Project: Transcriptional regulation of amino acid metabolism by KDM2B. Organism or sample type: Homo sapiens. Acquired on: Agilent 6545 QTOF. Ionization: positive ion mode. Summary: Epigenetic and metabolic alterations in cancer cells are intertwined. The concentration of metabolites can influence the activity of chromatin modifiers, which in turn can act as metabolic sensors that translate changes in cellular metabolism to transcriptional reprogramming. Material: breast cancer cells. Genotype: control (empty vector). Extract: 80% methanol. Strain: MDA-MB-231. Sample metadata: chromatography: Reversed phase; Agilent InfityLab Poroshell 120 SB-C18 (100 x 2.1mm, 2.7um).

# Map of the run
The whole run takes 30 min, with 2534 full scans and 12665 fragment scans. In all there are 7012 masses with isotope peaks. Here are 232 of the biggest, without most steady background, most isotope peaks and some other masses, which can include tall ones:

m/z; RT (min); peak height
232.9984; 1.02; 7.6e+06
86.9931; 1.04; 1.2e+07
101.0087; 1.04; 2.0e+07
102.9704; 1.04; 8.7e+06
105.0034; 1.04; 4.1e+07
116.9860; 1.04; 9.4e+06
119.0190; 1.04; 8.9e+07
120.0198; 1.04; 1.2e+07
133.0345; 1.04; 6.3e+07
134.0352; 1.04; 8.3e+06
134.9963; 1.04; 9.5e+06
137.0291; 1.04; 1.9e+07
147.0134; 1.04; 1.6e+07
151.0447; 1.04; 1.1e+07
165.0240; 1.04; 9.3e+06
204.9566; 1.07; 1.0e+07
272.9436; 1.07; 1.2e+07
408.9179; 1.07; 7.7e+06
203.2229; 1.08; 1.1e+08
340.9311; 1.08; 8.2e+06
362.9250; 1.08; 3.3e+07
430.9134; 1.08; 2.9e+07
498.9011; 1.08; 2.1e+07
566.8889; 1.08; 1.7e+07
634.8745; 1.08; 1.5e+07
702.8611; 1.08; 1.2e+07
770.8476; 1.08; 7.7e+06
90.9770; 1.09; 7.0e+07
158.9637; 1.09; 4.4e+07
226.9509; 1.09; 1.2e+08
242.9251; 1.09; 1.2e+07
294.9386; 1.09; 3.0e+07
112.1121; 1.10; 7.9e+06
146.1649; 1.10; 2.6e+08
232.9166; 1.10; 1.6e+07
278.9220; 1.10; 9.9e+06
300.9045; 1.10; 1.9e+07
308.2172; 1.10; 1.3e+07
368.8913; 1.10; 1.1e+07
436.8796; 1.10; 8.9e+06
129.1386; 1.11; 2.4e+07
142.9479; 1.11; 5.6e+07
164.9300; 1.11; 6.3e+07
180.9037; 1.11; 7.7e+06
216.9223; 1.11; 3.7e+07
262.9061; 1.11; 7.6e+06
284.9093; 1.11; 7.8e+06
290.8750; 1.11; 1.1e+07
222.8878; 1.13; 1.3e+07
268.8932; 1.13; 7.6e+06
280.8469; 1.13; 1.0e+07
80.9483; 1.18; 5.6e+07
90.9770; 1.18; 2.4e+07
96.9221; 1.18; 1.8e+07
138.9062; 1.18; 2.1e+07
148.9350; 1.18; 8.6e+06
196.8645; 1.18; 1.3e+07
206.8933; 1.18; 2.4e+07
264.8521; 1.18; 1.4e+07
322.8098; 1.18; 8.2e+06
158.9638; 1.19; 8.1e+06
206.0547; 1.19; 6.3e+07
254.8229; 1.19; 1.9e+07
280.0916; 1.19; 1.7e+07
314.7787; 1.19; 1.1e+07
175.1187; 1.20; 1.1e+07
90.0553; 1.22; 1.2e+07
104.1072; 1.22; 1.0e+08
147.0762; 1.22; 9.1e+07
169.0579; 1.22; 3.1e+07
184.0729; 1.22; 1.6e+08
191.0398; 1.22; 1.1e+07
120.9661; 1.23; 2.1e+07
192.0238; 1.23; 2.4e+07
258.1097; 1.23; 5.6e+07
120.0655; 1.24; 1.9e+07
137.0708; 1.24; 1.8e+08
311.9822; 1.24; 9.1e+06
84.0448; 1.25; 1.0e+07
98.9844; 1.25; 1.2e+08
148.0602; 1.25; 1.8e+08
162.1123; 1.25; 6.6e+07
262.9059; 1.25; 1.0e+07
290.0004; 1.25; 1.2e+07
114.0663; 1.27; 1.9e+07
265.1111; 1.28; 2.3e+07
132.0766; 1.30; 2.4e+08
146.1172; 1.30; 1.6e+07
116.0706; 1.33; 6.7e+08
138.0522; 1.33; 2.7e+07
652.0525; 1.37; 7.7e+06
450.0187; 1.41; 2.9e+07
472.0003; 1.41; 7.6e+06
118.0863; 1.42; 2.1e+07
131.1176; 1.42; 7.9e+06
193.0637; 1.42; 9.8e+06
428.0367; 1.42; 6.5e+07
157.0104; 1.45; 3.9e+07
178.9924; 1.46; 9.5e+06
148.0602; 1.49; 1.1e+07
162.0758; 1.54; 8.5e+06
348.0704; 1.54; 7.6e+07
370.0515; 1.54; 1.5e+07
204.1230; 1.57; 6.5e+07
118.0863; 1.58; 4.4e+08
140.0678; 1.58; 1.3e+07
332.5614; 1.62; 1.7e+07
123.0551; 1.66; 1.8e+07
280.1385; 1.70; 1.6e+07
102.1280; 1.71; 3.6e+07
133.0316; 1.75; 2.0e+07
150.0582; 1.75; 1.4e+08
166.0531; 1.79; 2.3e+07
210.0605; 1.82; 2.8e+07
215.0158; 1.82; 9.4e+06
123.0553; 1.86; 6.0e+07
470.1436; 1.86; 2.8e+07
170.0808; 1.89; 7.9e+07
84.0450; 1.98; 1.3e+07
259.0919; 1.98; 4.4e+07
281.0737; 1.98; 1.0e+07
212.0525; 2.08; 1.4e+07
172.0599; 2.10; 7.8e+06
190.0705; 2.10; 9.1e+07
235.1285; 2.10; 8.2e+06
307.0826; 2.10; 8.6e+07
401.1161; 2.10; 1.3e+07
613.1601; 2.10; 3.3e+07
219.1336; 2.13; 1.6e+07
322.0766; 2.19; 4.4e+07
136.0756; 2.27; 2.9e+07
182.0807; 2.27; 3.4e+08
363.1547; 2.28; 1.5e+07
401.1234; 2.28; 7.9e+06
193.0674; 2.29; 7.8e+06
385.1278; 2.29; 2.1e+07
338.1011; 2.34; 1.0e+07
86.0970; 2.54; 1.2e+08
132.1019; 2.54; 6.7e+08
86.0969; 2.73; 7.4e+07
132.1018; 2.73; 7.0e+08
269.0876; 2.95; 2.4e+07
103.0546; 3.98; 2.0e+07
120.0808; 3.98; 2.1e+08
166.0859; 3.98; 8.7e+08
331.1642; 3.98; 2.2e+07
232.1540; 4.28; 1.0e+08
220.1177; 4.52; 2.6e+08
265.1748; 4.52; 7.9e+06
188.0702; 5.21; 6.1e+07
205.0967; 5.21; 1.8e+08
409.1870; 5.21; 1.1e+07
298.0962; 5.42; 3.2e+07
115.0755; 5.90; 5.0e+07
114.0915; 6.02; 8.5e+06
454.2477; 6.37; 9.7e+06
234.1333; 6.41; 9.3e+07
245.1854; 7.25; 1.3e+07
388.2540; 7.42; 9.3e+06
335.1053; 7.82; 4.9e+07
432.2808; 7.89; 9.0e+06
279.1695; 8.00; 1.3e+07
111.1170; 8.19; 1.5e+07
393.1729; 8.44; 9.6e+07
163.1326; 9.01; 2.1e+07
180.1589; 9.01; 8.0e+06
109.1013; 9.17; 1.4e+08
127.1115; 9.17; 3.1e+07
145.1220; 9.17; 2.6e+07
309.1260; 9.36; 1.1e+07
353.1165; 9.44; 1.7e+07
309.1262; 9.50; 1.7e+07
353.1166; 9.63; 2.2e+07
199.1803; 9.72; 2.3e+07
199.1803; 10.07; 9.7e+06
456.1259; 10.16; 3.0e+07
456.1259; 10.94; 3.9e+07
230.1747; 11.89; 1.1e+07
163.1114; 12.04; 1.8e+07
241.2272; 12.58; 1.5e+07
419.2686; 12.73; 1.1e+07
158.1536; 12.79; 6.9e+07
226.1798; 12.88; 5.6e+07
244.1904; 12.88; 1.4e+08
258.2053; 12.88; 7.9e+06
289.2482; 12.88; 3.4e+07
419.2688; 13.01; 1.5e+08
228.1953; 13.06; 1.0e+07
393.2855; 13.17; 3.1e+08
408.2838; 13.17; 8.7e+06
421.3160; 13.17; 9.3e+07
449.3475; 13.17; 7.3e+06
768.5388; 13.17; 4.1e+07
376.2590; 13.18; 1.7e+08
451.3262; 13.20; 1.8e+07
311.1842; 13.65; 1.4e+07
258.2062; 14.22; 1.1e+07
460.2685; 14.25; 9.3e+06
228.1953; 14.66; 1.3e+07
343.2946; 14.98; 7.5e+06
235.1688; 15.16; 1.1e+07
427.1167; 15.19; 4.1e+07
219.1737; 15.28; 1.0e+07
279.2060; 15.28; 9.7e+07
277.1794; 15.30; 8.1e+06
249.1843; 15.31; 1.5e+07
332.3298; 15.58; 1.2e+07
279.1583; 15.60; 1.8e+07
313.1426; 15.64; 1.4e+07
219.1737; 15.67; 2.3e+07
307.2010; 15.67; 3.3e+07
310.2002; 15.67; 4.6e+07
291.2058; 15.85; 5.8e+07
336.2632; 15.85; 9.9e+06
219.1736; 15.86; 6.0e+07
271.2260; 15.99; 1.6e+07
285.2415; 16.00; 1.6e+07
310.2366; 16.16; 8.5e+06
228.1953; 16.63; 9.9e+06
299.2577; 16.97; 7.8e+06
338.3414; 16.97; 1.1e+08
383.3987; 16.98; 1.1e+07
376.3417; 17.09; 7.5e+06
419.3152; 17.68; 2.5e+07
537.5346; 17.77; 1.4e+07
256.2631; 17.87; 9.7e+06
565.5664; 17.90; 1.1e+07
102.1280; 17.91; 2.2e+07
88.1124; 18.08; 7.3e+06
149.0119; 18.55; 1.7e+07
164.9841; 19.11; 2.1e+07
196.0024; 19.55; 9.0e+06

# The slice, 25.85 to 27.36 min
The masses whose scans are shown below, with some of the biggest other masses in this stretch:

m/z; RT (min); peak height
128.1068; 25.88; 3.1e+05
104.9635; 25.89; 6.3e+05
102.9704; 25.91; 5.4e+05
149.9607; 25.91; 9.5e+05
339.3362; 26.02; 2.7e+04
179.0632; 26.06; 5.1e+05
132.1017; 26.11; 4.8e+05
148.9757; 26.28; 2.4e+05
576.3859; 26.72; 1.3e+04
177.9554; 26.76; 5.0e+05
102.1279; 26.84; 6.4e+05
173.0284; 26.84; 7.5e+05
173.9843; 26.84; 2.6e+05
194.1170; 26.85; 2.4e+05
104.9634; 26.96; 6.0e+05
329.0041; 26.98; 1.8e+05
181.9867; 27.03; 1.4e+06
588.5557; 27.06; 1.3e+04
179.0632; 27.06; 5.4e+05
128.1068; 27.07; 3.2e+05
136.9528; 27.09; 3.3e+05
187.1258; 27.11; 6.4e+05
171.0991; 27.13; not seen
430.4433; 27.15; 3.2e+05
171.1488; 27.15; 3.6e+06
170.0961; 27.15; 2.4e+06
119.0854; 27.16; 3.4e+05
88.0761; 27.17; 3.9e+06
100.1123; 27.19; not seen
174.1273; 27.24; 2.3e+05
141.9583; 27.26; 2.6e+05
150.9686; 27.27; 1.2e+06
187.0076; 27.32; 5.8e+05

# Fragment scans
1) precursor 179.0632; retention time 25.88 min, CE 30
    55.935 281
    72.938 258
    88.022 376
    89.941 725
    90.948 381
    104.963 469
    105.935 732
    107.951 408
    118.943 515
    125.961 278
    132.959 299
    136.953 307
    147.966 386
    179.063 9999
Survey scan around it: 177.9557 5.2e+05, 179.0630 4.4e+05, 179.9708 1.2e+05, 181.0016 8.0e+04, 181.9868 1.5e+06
Reads as inorganic or metal-containing ion. (p = 0.80)

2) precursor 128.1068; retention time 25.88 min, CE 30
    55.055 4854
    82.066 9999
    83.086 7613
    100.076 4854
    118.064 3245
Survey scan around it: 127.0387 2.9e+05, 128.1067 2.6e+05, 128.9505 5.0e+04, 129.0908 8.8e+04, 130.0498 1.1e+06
C7H14NO+; most likely C7H13NO as [M+H]+. No structure assigned. (p = 0.86).
Peaks: 55.055 C4H7+ (loss of C3H7NO) | 82.066 C5H8N+ (loss of C2H6O) | 83.086 C6H11+ (loss of CH3NO) | 100.076 C5H10NO+ (loss of C2H4)
Ranked candidates for C7H13NO [M+H]+: 0.14 N-Cyclohexylformamide, O=CNC1CCCCC1 | 0.03 Cyclohexanecarboxamide, NC(=O)C1CCCCC1 | 0.83 not listed

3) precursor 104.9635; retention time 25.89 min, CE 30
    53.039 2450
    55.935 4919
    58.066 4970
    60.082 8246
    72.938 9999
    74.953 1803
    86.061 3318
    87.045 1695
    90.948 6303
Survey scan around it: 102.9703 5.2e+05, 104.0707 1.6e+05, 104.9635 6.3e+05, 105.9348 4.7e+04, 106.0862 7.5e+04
Probably not a sample metabolite as such: iron adduct ion, FeCH5O2+. (p = 0.97)

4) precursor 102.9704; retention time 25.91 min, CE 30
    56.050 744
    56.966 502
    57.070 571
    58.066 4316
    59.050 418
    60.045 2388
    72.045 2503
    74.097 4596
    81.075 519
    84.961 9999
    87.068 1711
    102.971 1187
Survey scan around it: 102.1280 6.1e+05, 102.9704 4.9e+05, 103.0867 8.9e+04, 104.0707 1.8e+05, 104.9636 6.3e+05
Mass differences fit H2O to 84.961.

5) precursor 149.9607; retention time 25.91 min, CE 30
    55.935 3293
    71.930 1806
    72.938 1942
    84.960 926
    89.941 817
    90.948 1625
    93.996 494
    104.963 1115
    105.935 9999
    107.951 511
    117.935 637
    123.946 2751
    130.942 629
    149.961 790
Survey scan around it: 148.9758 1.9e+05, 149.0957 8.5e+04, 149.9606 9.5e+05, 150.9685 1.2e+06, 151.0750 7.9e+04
Reads as inorganic or metal-containing ion. (p = 0.80)

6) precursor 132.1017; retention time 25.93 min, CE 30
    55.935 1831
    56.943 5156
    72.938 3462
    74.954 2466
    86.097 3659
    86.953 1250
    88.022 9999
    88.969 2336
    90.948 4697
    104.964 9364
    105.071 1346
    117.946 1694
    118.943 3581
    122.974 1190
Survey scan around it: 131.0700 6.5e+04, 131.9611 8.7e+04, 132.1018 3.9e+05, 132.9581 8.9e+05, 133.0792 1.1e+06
Composition C6H14NO2+; not identified further. Much of the strong signal is not assigned to this ion.

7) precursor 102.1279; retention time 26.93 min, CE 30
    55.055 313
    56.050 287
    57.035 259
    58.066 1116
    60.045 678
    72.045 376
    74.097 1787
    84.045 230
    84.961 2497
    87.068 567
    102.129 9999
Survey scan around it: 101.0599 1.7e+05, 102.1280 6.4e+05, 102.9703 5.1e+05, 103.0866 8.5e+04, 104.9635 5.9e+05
Ion formula probably C6H16N+.

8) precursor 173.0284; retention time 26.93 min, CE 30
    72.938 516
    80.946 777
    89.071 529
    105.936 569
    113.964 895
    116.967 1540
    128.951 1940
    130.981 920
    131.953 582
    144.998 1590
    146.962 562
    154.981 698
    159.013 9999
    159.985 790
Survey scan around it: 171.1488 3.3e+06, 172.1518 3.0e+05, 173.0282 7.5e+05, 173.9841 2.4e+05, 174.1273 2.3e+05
Reads as inorganic or metal-containing ion. (p = 0.80)

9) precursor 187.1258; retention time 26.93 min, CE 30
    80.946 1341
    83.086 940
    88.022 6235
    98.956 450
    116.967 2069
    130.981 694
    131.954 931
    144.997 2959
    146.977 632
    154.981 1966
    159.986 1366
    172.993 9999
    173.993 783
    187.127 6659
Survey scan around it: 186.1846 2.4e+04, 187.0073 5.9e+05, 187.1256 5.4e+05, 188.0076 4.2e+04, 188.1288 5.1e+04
C9H19N2S+; most likely C9H18N2S as [M+H]+. No structure assigned. Much of the strong signal is not assigned to this ion. The spectrum may be mixed.

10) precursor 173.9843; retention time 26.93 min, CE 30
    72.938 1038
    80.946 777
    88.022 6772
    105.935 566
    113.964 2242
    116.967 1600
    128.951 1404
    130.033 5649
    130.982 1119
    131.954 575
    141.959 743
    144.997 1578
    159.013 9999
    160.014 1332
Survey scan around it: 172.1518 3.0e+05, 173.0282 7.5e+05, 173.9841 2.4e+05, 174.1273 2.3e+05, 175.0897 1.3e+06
Reads as inorganic or metal-containing ion. (p = 0.80)

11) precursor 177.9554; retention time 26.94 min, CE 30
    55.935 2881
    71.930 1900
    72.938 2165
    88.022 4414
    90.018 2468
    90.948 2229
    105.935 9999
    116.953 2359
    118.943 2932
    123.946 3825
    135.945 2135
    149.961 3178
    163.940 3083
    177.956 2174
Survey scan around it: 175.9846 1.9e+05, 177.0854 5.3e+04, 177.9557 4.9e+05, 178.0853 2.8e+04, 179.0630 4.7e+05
Reads as inorganic or metal-containing ion. (p = 0.80)

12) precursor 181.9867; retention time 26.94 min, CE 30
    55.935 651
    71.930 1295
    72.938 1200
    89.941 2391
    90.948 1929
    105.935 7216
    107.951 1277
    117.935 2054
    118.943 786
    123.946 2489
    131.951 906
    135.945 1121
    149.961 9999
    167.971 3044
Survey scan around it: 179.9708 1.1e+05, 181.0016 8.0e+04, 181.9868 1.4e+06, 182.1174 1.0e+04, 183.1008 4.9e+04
Reads as inorganic or metal-containing ion. (p = 0.80)

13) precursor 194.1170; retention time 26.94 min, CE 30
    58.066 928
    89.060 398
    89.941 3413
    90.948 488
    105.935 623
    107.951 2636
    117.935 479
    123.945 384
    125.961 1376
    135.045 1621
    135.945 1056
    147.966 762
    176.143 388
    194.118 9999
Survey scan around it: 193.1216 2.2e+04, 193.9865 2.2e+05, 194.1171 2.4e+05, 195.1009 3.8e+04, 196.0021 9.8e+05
Ion formula probably C11H16NO2+.

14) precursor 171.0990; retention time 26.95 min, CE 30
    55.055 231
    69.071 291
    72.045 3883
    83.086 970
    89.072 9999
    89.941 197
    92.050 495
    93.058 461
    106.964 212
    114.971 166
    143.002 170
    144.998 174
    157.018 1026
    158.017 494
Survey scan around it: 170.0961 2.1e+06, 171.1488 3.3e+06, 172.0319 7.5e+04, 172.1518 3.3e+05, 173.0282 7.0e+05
Ion formula probably C12H12N+. What was isolated is the M+1 isotope of that ion.

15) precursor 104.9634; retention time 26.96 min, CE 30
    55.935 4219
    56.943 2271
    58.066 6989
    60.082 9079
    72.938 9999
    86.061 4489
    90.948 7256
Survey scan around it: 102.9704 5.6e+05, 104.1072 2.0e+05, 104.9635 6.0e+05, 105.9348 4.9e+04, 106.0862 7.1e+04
Probably not a sample metabolite as such: iron adduct ion, FeCH5O2+. (p = 0.97)

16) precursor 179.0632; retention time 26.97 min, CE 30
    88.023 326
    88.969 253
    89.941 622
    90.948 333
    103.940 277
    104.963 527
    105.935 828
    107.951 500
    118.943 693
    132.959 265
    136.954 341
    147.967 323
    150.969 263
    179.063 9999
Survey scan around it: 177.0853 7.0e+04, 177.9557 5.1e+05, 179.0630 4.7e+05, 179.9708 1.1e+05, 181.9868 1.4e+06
Reads as inorganic or metal-containing ion. (p = 0.80)

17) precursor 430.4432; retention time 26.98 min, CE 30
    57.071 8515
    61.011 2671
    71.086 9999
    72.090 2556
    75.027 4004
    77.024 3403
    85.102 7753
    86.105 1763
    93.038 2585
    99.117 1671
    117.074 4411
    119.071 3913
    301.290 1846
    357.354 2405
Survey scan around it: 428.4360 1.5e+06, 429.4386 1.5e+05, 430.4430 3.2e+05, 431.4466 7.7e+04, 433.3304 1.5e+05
By mass alone: 119.071 C5H11O3+, 99.117 C7H15+, 85.102 C6H13+, 77.024 C2H5O3+.

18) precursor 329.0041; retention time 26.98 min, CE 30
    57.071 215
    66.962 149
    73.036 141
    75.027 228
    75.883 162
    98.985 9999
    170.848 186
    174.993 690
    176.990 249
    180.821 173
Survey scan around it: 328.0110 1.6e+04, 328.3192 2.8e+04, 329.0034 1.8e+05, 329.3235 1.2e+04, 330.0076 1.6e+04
Ion formula probably C9H19Cl3O4P+. (p = 0.89) Class: Organic phosphoric acids and derivatives. What was isolated is the M+2 isotope of that ion.

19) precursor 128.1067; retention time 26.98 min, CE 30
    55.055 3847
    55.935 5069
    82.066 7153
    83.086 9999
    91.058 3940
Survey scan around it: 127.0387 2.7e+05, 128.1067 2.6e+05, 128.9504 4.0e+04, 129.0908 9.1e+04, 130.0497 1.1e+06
C7H14NO+; most likely C7H13NO as [M+H]+. No structure assigned. (p = 0.80).
Peaks: 55.055 C4H7+ (loss of C3H7NO) | 82.066 C5H8N+ (loss of C2H6O) | 83.086 C6H11+ (loss of CH3NO)
Ranked candidates for C7H13NO [M+H]+: 0.48 N-Cyclohexylformamide, O=CNC1CCCCC1 | 0.22 Cyclohexanecarboxamide, NC(=O)C1CCCCC1 | 0.03 CC12OC1CCCC2N (in silico) | 0.27 not listed

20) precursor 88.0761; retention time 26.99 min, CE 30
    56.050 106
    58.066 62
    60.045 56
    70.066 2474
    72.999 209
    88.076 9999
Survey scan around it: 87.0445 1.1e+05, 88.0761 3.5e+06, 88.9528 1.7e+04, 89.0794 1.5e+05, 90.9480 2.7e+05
Composition C4H10NO+; not identified further. (p = 0.92).
Peaks: 56.050 C3H6N+ (loss of CH4O) | 70.066 C4H8N+ (loss of H2O) | 88.076 C4H10NO+ (precursor)
Ranked candidates: 0.28 Diethanolamine, OCCNCCO as [M+H-H2O]+ | 0.05 1,2-dimethylaziridin-2-ol, CN1CC1(C)O as [M+H]+ | 0.04 2-(1-Aziridinyl)ethanol, OCCN1CC1 as [M+H]+ | 0.63 not listed

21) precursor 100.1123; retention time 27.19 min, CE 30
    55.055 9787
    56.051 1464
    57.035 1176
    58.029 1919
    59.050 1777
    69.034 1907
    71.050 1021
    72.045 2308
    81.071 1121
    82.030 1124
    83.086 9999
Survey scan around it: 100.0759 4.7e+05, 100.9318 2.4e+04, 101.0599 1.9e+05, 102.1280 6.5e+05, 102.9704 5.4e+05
Mass differences fit NH3 to 83.086, C2H7N to 55.055. By mass alone: 83.086 C6H11+.

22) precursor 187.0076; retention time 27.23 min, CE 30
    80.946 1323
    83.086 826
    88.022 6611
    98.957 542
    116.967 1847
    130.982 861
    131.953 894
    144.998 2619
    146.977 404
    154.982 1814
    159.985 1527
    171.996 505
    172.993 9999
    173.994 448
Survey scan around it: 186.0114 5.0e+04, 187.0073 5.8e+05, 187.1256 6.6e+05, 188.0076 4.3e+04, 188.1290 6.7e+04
Not annotated. The spectrum may be mixed.

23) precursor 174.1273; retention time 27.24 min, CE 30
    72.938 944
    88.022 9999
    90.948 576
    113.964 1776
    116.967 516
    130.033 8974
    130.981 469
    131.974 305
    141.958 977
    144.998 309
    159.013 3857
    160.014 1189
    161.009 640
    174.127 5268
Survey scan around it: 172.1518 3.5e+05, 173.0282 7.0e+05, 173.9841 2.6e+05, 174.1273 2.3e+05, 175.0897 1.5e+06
Ion formula probably C12H16N+. This spectrum alone may not be enough to confirm it. Much of the strong signal is not assigned to this ion. The spectrum may be mixed.

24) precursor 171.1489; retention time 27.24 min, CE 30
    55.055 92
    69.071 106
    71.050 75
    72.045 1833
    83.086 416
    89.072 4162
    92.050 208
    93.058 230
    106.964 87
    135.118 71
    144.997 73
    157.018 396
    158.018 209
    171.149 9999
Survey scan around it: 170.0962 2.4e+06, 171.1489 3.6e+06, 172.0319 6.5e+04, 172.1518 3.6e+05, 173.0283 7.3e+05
Tentatively 3-Cyclohexyl-1,1-dimethylurea, CN(C)C(=O)NC1CCCCC1 (C9H18N2O, [M+H]+). (p = 0.65).
Peaks: 72.045 C3H6NO+ (loss of C6H13N) | 83.086 C6H11+ (loss of C3H8N2O) | 89.072 C3H9N2O+ (loss of C6H10) | 92.050 C6H6N+ | 171.149 C9H19N2O+ (precursor)
Ranked candidates for C9H18N2O [M+H]+: 0.65 3-Cyclohexyl-1,1-dimethylurea, CN(C)C(=O)NC1CCCCC1 | 0.35 not listed

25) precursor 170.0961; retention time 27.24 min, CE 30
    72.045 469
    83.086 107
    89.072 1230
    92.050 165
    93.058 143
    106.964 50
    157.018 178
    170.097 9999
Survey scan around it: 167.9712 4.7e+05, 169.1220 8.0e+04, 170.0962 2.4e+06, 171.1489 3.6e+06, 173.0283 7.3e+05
Composition C12H12N+; not identified further.

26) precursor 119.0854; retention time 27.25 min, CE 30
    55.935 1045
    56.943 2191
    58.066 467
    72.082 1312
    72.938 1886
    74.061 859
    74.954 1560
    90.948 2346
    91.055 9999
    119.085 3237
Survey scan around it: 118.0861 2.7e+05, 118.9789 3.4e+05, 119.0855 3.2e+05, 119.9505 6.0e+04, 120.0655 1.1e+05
Composition C9H11+; not identified further. May be an in-source fragment. The spectrum may be mixed.

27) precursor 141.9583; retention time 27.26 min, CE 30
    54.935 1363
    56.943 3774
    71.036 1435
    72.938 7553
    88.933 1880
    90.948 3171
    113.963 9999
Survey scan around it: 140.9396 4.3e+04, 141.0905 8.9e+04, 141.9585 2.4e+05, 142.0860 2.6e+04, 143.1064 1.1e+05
Reads as inorganic or metal-containing ion. (p = 0.80)

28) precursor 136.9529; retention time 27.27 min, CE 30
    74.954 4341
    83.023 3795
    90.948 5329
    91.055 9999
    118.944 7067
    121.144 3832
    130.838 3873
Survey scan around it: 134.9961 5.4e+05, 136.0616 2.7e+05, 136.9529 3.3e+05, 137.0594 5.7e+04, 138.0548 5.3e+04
Reads as inorganic or metal-containing ion. (p = 0.80)

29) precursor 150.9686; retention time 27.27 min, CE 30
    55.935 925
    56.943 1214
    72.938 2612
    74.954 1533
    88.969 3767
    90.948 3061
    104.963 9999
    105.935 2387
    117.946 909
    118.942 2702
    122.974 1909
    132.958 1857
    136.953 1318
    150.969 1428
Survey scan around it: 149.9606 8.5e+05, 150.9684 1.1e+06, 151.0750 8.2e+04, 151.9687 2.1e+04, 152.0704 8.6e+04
Reads as inorganic or metal-containing ion. (p = 0.80)

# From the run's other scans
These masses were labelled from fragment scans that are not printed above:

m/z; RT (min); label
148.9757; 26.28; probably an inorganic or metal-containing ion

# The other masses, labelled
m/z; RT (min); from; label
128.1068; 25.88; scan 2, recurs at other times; probably C7H13NO [M+H]+ (perhaps background, or a peak's tail)
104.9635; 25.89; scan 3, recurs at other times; probably an iron adduct ion (perhaps background, or a peak's tail)
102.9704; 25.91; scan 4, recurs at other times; unknown (perhaps background, or a peak's tail)
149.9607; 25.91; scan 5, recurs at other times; probably an inorganic or metal-containing ion (perhaps background, or a peak's tail)
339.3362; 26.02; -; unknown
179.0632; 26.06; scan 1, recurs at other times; probably an inorganic or metal-containing ion (perhaps background, or a peak's tail)
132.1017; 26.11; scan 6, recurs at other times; probably C6H14NO2+ (the spectrum may be mixed) (perhaps background, or a peak's tail)
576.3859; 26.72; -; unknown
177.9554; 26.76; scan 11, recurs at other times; probably an inorganic or metal-containing ion (perhaps background, or a peak's tail)
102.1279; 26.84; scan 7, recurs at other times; tentatively C6H16N+ (perhaps background, or a peak's tail)
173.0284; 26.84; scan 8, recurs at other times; probably an inorganic or metal-containing ion (perhaps background, or a peak's tail)
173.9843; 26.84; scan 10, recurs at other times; probably an inorganic or metal-containing ion (perhaps background, or a peak's tail)
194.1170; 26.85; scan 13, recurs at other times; tentatively C11H16NO2+ (perhaps background, or a peak's tail)
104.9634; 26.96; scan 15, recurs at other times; probably an iron adduct ion (perhaps background, or a peak's tail)
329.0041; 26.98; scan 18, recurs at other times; perhaps an isotope peak of C9H19Cl3O4P+ (perhaps background, or a peak's tail)
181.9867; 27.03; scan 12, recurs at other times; probably an inorganic or metal-containing ion (perhaps background, or a peak's tail)
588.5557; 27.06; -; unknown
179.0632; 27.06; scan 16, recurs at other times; probably an inorganic or metal-containing ion (perhaps background, or a peak's tail)
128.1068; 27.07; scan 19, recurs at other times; probably C7H13NO [M+H]+ (perhaps background, or a peak's tail)
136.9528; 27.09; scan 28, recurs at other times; probably an inorganic or metal-containing ion (perhaps background, or a peak's tail)
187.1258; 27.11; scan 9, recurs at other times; probably C9H18N2S [M+H]+ (the spectrum may be mixed) (perhaps background, or a peak's tail)
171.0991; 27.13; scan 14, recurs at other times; perhaps an isotope peak of C12H12N+ (not in the survey scan, so doubtful) (perhaps background, or a peak's tail)
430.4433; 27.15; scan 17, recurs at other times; unknown (perhaps background, or a peak's tail)
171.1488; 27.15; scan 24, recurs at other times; tentatively 3-Cyclohexyl-1,1-dimethylurea, C9H18N2O [M+H]+ (perhaps background, or a peak's tail)
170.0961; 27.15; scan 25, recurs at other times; probably C12H12N+ (perhaps background, or a peak's tail)
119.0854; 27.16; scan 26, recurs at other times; probably C9H11+ (the spectrum may be mixed) (perhaps background, or a peak's tail)
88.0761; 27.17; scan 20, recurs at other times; C4H10NO+ (perhaps background, or a peak's tail)
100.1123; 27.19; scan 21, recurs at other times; unknown (perhaps background, or a peak's tail)
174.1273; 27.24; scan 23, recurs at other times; tentatively C12H16N+ (the spectrum may be mixed) (perhaps background, or a peak's tail)
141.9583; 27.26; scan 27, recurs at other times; probably an inorganic or metal-containing ion (perhaps background, or a peak's tail)
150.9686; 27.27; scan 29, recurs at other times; probably an inorganic or metal-containing ion (perhaps background, or a peak's tail)
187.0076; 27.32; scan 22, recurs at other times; unknown (perhaps background, or a peak's tail)